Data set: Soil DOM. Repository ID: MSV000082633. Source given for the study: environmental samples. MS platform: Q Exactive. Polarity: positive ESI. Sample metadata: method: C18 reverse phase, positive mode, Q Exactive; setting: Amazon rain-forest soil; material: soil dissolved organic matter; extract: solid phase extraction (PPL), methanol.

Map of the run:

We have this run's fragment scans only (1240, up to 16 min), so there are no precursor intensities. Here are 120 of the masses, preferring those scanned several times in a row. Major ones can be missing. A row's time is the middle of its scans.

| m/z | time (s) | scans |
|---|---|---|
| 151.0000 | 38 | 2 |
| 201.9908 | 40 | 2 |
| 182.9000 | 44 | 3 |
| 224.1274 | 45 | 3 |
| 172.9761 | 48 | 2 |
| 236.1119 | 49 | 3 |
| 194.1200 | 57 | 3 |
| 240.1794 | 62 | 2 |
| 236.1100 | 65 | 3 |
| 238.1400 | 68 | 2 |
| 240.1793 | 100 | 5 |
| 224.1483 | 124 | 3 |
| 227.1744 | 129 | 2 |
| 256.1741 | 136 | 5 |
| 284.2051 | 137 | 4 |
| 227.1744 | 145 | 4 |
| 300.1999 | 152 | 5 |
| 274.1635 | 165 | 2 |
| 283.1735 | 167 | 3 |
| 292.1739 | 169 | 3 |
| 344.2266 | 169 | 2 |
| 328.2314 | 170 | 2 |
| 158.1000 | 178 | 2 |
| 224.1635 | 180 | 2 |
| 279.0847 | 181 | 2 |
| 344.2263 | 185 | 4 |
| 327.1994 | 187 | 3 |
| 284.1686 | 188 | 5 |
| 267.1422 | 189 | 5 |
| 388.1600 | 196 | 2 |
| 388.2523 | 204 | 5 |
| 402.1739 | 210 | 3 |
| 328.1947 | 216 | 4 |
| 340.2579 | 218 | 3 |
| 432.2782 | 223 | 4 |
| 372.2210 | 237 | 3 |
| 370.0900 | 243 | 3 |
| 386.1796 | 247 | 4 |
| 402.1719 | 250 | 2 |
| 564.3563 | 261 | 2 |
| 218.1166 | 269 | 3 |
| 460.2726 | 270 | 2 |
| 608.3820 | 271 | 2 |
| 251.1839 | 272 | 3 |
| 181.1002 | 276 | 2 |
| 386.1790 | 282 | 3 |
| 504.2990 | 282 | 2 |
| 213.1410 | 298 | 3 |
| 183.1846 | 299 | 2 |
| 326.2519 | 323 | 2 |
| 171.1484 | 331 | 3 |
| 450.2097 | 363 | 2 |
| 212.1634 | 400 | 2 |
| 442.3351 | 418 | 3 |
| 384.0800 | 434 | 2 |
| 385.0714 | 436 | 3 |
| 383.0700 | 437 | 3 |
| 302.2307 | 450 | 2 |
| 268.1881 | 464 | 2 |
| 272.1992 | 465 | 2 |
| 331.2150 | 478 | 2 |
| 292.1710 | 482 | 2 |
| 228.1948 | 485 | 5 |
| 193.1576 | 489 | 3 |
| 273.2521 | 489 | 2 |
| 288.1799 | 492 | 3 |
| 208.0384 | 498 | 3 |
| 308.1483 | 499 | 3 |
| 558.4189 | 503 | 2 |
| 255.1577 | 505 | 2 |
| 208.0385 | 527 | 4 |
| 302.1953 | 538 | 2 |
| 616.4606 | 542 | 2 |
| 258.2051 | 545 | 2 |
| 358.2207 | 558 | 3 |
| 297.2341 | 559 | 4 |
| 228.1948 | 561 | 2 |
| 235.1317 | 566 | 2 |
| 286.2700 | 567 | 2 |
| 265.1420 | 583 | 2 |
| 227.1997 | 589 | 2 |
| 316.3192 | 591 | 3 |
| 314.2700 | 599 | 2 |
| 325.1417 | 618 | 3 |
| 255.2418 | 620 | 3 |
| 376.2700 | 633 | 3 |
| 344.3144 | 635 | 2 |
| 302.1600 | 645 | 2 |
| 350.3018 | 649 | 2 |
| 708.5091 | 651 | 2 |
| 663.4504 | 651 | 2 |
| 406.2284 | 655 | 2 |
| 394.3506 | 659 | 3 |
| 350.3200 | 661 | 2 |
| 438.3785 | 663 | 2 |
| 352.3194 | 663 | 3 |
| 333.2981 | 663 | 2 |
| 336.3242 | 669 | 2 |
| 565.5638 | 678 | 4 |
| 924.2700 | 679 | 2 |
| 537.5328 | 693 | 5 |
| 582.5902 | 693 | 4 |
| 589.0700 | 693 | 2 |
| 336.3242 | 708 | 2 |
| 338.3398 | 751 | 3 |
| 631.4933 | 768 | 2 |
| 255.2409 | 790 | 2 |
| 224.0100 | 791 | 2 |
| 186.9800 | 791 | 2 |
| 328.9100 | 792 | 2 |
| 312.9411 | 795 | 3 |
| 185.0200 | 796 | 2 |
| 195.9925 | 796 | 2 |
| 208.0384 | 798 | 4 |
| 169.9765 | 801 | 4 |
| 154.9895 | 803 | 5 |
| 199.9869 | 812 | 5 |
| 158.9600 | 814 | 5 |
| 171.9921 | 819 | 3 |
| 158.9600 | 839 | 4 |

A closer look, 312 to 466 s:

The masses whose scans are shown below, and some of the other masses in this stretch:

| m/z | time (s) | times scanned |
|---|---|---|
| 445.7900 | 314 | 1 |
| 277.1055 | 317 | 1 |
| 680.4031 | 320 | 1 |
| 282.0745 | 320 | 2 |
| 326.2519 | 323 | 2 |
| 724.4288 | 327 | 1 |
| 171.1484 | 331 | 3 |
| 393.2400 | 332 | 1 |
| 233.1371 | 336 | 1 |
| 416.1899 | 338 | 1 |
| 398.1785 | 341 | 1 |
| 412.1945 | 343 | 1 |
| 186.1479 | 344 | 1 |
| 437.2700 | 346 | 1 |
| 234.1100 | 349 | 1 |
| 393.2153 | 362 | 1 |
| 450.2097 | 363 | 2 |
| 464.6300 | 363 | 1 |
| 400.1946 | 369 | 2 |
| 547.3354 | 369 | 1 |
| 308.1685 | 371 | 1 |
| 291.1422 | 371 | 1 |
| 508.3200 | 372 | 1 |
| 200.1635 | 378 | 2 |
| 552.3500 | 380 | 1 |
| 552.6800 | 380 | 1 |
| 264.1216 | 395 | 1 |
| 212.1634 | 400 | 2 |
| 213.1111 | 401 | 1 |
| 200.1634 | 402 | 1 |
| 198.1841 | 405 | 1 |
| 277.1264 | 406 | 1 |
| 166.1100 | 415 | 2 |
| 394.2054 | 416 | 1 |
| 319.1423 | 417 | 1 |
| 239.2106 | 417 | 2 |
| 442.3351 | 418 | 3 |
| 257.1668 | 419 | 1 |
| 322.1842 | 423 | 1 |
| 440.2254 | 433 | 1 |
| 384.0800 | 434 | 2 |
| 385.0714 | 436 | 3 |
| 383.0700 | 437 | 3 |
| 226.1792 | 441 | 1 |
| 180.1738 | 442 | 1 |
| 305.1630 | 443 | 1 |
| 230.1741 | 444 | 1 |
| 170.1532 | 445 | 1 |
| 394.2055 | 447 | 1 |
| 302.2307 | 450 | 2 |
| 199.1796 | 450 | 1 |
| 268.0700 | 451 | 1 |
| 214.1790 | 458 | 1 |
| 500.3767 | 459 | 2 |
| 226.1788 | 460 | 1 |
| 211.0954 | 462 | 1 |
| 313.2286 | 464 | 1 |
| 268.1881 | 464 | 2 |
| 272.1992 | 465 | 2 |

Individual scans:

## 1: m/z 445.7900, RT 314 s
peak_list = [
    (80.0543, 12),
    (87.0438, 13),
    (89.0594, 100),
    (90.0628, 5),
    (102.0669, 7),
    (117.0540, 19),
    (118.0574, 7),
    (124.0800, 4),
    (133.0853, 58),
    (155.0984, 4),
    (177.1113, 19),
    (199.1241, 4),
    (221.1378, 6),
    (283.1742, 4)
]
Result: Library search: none. No confident formula. Fragments with one fitting formula: 133.0853 C6H13O3+, 117.0540 C5H9O3+, 89.0594 C4H9O2+, 87.0438 C4H7O2+. Commonly read as 133.0853 (polyethylene glycol unit), 89.0594 (polyethylene glycol unit), though other structures fit.

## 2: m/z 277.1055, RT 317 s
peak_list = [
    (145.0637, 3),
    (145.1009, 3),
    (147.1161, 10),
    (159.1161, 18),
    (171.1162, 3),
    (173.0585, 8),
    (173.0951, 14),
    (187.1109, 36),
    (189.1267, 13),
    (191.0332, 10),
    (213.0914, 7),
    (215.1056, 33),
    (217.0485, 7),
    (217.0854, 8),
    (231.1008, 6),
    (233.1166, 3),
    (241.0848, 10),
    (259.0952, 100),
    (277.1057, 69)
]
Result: Level 3: related to the [M+H]+ ion of 8,9-epoxy-14-oxo-germacra-1,10E,4,5Z,7,11-trienolide, C=C1C(=O)OC2C=C(C)CCC=C(C=O)C3OC3C12, with +O (+15.9949 Da). 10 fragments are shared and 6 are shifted. So [M+H]+ of C15H16O5. The formula is firmer than the structure.
Fragment ions:
- 159.1161 C12H15+
- 171.1162 C13H15+
- 173.0585 C11H9O2+
- 173.0951 C12H13O+
- 187.1109 C13H15O+ (loss of C2H2O4)
- 215.1056 C14H15O2+ (loss of CH2O3)
- 231.1008 C14H15O3+ (loss of CH2O2)
- 233.1166 C14H17O3+ (loss of CO2)
- 241.0848 C15H13O3+ (loss of 2 H2O)
- 259.0952 C15H15O4+ (loss of H2O)
- 277.1057 C15H17O5+ (precursor)

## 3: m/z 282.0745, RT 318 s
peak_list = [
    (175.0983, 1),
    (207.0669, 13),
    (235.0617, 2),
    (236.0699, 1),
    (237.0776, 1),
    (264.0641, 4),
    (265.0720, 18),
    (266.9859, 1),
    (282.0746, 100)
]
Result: C16H12NO4+; most likely C16H11NO4 as [M+H]+. No structure assigned. Confidence 0.88.
Fragment ions:
- 207.0669 C14H9NO+•
- 236.0699 C15H10NO2+ (loss of CH2O2)
- 264.0641 C16H10NO3+ (loss of H2O)
- 265.0720 C16H11NO3+•
- 282.0746 C16H12NO4+ (precursor)

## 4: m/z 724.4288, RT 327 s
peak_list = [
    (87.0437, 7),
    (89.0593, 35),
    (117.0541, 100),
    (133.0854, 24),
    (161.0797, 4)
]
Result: C31H66NO17+; most likely C31H62O17 as [M+NH4]+. No structure assigned. Confidence 0.96.
Fragment ions:
- 87.0437 C4H7O2+
- 89.0593 C4H9O2+
- 117.0541 C5H9O3+
- 133.0854 C6H13O3+
Ranked candidates for C31H62O17 [M+NH4]+:
- COC(=O)COCCOCCOCCOCCOCCOCCOCCOCCOCCOCCOCCOCCOCCOCCO (44%)
- O=C(O)CCOCCOCCOCCOCCOCCOCCOCCOCCOCCOCCOCCOCCOCCOCCO (9%)
- none of these (47%)

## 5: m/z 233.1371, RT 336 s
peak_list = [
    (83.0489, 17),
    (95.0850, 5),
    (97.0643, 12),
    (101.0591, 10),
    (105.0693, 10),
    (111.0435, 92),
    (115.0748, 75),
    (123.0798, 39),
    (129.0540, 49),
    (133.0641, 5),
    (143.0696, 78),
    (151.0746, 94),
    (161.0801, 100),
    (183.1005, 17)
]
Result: C11H21O5+; most likely C11H20O5 as [M+H]+. No structure assigned. Confidence 0.99.
Fragment ions:
- 83.0489 C5H7O+
- 95.0850 C7H11+
- 97.0643 C6H9O+
- 101.0591 C5H9O2+
- 105.0693 C8H9+
- 111.0435 C6H7O2+
- 115.0748 C6H11O2+
- 123.0798 C8H11O+
- 129.0540 C6H9O3+
- 133.0641 C9H9O+
- 143.0696 C7H11O3+ (loss of C4H10O2)
- 151.0746 C9H11O2+
- 161.0801 C7H13O4+ (loss of C4H8O)
- 183.1005 C10H15O3+
Ranked candidates for C11H20O5 [M+H]+:
- 6-O-(4-hydroxybutyl) 1-O-methyl hexanedioate, COC(=O)CCCCC(=O)OCCCCO (15%)
- 7-(4-hydroxybutoxy)-7-oxoheptanoic acid, O=C(O)CCCCCC(=O)OCCCCO (9%)
- 7-(3-hydroxybutoxy)-7-oxoheptanoic acid, CC(O)CCOC(=O)CCCCCC(=O)O (4%)
- none of these (72%)

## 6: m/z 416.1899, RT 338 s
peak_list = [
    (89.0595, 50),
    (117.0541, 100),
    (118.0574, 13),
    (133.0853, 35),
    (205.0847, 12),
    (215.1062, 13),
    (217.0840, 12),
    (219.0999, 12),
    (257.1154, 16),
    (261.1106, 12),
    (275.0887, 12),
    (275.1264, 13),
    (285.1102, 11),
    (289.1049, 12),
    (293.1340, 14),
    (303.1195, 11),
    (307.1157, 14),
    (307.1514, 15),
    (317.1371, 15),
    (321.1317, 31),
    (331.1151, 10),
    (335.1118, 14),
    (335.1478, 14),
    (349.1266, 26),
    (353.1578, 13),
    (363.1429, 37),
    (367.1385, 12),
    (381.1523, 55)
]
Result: C19H30NO9+; most likely C19H26O9 as [M+NH4]+. No structure assigned. Confidence 0.92.
Fragment ions:
- 89.0595 C4H9O2+
- 117.0541 C5H9O3+
- 133.0853 C6H13O3+
- 205.0847 C12H13O3+
- 215.1062 C14H15O2+
- 217.0840 C13H13O3+
- 219.0999 C13H15O3+
- 257.1154 C16H17O3+
- 275.1264 C16H19O4+
- 285.1102 C17H17O4+
- 289.1049 C16H17O5+
- 307.1157 C16H19O6+
- 317.1371 C18H21O5+
- 321.1317 C17H21O6+
- 331.1151 C18H19O6+
- 335.1118 C17H19O7+
- 335.1478 C18H23O6+
- 349.1266 C18H21O7+
- 353.1578 C18H25O7+ (loss of CH5NO2)
- 363.1429 C19H23O7+ (loss of 2 H2O + NH3)
- 367.1385 C18H23O8+
- 381.1523 C19H25O8+ (loss of H2O + NH3)

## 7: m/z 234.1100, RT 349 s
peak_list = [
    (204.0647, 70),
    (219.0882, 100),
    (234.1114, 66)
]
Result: C13H16NO3+; most likely C13H15NO3 as [M+H]+. No structure assigned. Confidence 0.97.
Fragment ions:
- 204.0647 C11H10NO3+ (loss of C2H6)
- 219.0882 C12H13NO3+•
- 234.1114 C13H16NO3+ (precursor)
Ranked candidates for C13H15NO3 [M+H]+:
- 5,8-Dimethoxy-1,4-dimethylquinolin-2(1H)-one, COc1ccc(OC)c2c1c(C)cc(=O)n2C (16%)
- 2,5,8-trimethoxy-4-methylquinoline, COc1cc(C)c2c(OC)ccc(OC)c2n1 (8%)
- none of these (76%)

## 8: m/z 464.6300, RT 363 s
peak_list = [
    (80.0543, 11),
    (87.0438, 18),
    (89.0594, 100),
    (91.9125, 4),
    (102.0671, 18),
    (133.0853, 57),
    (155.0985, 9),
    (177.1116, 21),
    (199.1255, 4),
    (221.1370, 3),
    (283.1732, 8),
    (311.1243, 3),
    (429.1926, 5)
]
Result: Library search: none. No confident formula. Fragments with one fitting formula: 133.0853 C6H13O3+, 89.0594 C4H9O2+, 87.0438 C4H7O2+. Commonly read as 133.0853 (polyethylene glycol unit), 89.0594 (polyethylene glycol unit), though other structures fit.

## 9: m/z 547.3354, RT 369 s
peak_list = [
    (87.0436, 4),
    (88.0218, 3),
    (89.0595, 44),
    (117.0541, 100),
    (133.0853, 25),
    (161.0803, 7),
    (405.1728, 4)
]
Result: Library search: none. No confident formula. Fragments with one fitting formula: 161.0803 C7H13O4+, 133.0853 C6H13O3+, 117.0541 C5H9O3+, 89.0595 C4H9O2+. Commonly read as 133.0853 (polyethylene glycol unit), 89.0595 (polyethylene glycol unit), though other structures fit.

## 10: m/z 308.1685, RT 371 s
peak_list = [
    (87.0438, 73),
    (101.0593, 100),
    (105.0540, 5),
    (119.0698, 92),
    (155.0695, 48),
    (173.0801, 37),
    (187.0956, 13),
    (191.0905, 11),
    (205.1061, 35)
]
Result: Tentatively COC(=O)CC(C)OC(=O)CC(C)OC(=O)CC(C)O (C13H22O7, [M+NH4]+). Confidence 0.51.
Fragment ions:
- 87.0438 C4H7O2+
- 101.0593 C5H9O2+
- 105.0540 C4H9O3+
- 119.0698 C5H11O3+
- 155.0695 C8H11O3+
- 173.0801 C8H13O4+
- 187.0956 C9H15O4+
- 191.0905 C8H15O5+
- 205.1061 C9H17O5+
Ranked candidates for C13H22O7 [M+NH4]+:
- COC(=O)CC(C)OC(=O)CC(C)OC(=O)CC(C)O (51%)
- none of these (49%)

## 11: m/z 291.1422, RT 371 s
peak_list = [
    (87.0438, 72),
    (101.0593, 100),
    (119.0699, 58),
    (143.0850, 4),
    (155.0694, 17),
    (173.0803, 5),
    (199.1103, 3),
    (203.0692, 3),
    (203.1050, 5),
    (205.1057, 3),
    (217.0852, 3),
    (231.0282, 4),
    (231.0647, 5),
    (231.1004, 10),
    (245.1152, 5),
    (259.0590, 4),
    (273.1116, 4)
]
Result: Elutes with scan 10, and together they fit one molecule, C13H22O7, as [M+NH4]+ there and [M+H]+ here. So this ion is probably C13H23O7+.
Fragment ions:
- 87.0438 C4H7O2+
- 101.0593 C5H9O2+
- 119.0699 C5H11O3+
- 155.0694 C8H11O3+
- 173.0803 C8H13O4+

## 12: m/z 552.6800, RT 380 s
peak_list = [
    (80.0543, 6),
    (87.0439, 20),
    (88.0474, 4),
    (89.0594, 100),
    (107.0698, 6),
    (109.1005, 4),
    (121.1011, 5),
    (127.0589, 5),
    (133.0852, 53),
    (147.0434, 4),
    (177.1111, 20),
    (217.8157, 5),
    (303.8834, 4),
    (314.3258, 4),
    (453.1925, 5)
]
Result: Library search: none. No confident formula. Fragments with one fitting formula: 133.0852 C6H13O3+, 121.1011 C9H13+, 107.0698 C4H11O3+, 89.0594 C4H9O2+, 87.0439 C4H7O2+. Commonly read as 133.0852 (polyethylene glycol unit), 89.0594 (polyethylene glycol unit), though other structures fit.

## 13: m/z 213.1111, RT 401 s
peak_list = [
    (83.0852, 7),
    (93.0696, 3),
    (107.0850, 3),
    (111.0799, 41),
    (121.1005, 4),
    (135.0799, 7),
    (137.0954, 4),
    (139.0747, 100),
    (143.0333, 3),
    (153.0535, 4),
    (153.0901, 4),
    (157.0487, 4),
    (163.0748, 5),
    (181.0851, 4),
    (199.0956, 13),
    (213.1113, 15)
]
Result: Ion formula C11H17O4+; adduct and structure open. Confidence 0.99.
Fragment ions:
- 83.0852 C6H11+
- 111.0799 C7H11O+
- 135.0799 C9H11O+ (loss of C2H6O3)
- 139.0747 C8H11O2+ (loss of C3H6O2)
- 153.0535 C8H9O3+ (loss of C3H8O)
- 153.0901 C9H13O2+ (loss of C2H4O2)
- 157.0487 C7H9O4+ (loss of C4H8)
- 163.0748 C10H11O2+
- 181.0851 C10H13O3+ (loss of CH4O)
- 199.0956 C10H15O4+ (loss of CH2)
- 213.1113 C11H17O4+ (precursor)

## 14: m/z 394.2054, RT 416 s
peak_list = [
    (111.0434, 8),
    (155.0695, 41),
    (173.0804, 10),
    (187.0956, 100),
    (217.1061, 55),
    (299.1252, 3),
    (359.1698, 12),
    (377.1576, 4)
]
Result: C17H32NO9+; most likely C17H28O9 as [M+NH4]+. No structure assigned. Confidence 0.99.
Fragment ions:
- 111.0434 C6H7O2+
- 155.0695 C8H11O3+
- 173.0804 C8H13O4+
- 187.0956 C9H15O4+
- 217.1061 C10H17O5+
- 359.1698 C17H27O8+ (loss of H2O + NH3)
Ranked candidates for C17H28O9 [M+NH4]+:
- COC(=O)CCCCC(=O)OCCOCCOC(=O)CCCCC(=O)O (in silico) (14%)
- none of these (86%)

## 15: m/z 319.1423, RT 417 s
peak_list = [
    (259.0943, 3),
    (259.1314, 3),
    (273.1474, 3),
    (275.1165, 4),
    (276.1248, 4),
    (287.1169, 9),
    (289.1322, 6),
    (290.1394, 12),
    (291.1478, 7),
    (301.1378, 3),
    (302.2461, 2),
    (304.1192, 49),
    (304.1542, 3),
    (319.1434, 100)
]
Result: Ion formula C20H19N2O2+; adduct and structure open. Confidence 1.00.
Fragment ions:
- 275.1165 C18H15N2O+ (loss of C2H4O)
- 287.1169 C19H15N2O+ (loss of CH4O)
- 289.1322 C19H17N2O+ (loss of CH2O)
- 290.1394 C19H18N2O+•
- 291.1478 C19H19N2O+ (loss of CO)
- 304.1192 C19H16N2O2+•
- 319.1434 C20H19N2O2+ (precursor)

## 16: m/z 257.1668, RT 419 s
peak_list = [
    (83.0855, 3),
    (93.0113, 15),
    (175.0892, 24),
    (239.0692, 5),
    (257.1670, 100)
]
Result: C13H25N2OS+; most likely C13H24N2OS as [M+H]+. No structure assigned. Confidence 0.98.
Fragment ions:
- 83.0855 C6H11+
- 175.0892 C7H15N2OS+ (loss of C6H10)
- 257.1670 C13H25N2OS+ (precursor)

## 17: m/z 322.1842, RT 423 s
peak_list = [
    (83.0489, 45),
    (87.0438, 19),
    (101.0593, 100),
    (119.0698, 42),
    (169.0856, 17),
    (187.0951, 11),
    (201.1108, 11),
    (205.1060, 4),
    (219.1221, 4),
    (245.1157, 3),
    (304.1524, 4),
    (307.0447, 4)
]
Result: C14H28NO7+; most likely C14H24O7 as [M+NH4]+. No structure assigned. Confidence 0.97.
Fragment ions:
- 83.0489 C5H7O+
- 87.0438 C4H7O2+
- 101.0593 C5H9O2+
- 119.0698 C5H11O3+
- 169.0856 C9H13O3+
- 187.0951 C9H15O4+
- 201.1108 C10H17O4+
- 205.1060 C9H17O5+

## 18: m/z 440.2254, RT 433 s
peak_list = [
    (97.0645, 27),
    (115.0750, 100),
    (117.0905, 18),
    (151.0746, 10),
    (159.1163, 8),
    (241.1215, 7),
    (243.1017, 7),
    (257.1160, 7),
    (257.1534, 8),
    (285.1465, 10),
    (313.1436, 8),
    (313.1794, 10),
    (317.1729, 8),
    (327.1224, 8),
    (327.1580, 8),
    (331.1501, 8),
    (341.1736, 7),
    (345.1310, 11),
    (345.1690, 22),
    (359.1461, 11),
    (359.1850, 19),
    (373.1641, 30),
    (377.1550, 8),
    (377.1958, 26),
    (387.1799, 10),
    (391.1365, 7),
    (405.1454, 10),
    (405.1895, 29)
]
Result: C22H34NO8+; most likely C22H30O8 as [M+NH4]+. No structure assigned. Confidence 0.95.
Fragment ions:
- 97.0645 C6H9O+
- 115.0750 C6H11O2+
- 117.0905 C6H13O2+
- 151.0746 C9H11O2+
- 159.1163 C12H15+
- 241.1215 C16H17O2+
- 257.1534 C17H21O2+
- 313.1794 C20H25O3+
- 317.1729 C19H25O4+
- 327.1224 C19H19O5+
- 327.1580 C20H23O4+
- 341.1736 C21H25O4+
- 345.1310 C19H21O6+
- 345.1690 C20H25O5+
- 359.1461 C20H23O6+
- 359.1850 C21H27O5+
- 373.1641 C21H25O6+
- 387.1799 C22H27O6+ (loss of 2 H2O + NH3)
- 405.1895 C22H29O7+ (loss of H2O + NH3)

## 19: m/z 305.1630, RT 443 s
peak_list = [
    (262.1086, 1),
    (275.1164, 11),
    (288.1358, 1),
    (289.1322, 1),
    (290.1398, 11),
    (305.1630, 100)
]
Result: C20H21N2O+; most likely C20H20N2O as [M+H]+. No structure assigned. Confidence 0.77.
Fragment ions:
- 275.1164 C18H15N2O+ (loss of C2H6)
- 289.1322 C19H17N2O+ (loss of CH4)
- 290.1398 C19H18N2O+•
- 305.1630 C20H21N2O+ (precursor)
Ranked candidates for C20H20N2O [M+H]+:
- Cc1coc2c3ccc4c(c3c3[nH]cnc3c12)CCCC4(C)C (12%)
- none of these (88%)

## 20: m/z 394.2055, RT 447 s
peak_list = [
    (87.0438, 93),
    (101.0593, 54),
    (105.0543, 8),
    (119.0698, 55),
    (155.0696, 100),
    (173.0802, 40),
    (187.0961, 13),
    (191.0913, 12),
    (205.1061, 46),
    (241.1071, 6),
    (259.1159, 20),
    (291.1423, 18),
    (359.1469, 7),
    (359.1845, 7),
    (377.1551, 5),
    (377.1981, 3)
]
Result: C17H32NO9+; most likely C17H28O9 as [M+NH4]+. No structure assigned. Confidence 1.00.
Fragment ions:
- 87.0438 C4H7O2+
- 101.0593 C5H9O2+
- 105.0543 C4H9O3+
- 119.0698 C5H11O3+
- 155.0696 C8H11O3+
- 173.0802 C8H13O4+
- 187.0961 C9H15O4+
- 191.0913 C8H15O5+
- 205.1061 C9H17O5+
- 259.1159 C12H19O6+
- 291.1423 C13H23O7+

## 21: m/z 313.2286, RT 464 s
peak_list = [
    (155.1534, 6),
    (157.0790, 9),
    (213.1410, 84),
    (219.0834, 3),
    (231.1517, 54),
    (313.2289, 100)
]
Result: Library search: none. Tentative formulas, best first: C17H33N2OS+ 0.59. If right, neutral C17H32N2OS, [M+H]+. Under C17H33N2OS+: peaks explained: 231.1517 C11H23N2OS+, 213.1410 C11H21N2S+, 157.0790 C7H13N2S+, 155.1534 C9H19N2+.

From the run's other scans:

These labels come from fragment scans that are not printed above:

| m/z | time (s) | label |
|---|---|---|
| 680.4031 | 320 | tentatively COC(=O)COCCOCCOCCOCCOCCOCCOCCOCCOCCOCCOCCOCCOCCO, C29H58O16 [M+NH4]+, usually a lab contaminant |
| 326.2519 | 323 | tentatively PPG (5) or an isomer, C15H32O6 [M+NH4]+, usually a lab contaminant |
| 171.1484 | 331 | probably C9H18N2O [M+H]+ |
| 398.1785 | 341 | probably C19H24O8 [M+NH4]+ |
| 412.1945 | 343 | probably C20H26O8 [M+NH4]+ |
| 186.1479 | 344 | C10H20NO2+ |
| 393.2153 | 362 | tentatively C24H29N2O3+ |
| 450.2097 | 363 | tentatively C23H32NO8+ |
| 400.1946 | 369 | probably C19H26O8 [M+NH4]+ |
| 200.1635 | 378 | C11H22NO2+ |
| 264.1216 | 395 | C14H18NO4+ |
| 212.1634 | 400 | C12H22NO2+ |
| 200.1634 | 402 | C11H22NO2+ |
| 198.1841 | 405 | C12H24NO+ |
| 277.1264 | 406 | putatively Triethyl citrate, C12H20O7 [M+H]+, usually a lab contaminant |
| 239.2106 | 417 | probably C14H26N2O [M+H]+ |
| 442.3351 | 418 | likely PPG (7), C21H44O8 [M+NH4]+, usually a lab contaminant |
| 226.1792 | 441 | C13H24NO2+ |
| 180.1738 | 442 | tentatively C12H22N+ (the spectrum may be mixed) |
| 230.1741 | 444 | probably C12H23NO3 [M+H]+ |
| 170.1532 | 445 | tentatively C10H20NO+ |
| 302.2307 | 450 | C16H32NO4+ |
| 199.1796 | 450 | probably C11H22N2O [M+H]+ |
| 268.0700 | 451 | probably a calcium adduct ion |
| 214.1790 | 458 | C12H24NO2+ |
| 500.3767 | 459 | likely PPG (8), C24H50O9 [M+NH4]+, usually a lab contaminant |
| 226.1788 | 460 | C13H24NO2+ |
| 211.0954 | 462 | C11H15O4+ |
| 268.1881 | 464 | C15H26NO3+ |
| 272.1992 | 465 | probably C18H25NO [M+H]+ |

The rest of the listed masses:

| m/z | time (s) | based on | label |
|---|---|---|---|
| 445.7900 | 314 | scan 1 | unlabelled |
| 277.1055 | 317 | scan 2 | probably C15H16O5 [M+H]+ |
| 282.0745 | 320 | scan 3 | probably C16H11NO4 [M+H]+ |
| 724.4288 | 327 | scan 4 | probably C31H62O17 [M+NH4]+, in a PEG-type series, so probably a contaminant |
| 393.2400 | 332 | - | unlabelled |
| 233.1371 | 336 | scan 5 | probably C11H20O5 [M+H]+ |
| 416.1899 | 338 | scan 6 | probably C19H26O9 [M+NH4]+ |
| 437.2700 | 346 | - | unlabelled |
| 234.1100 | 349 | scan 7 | probably C13H15NO3 [M+H]+ |
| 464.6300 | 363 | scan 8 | unlabelled |
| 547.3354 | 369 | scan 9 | unlabelled |
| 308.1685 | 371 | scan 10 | tentatively COC(=O)CC(C)OC(=O)CC(C)OC(=O)CC(C)O, C13H22O7 [M+NH4]+ |
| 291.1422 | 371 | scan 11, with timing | probably [M+H]+ of the molecule that gives 308.1685 (tentatively COC(=O)CC(C)OC(=O)CC(C)OC(=O)CC(C)O) |
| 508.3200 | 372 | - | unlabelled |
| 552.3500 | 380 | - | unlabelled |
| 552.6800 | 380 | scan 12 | unlabelled |
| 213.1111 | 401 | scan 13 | C11H17O4+ |
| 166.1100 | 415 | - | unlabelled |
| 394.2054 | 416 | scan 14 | probably C17H28O9 [M+NH4]+ |
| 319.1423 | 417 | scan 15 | C20H19N2O2+ |
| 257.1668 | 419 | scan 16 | probably C13H24N2OS [M+H]+ |
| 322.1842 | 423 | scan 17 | probably C14H24O7 [M+NH4]+ |
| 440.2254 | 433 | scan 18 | probably C22H30O8 [M+NH4]+ |
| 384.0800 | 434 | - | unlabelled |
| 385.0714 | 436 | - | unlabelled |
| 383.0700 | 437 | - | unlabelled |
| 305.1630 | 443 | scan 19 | probably C20H20N2O [M+H]+ |
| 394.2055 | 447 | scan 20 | probably C17H28O9 [M+NH4]+ |
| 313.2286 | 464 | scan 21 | unlabelled |

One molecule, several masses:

- At 371 s, 2 masses probably come from one molecule, tentatively COC(=O)CC(C)OC(=O)CC(C)OC(=O)CC(C)O (C13H22O7): 308.1685 [M+NH4]+ and 291.1422 [M+H]+.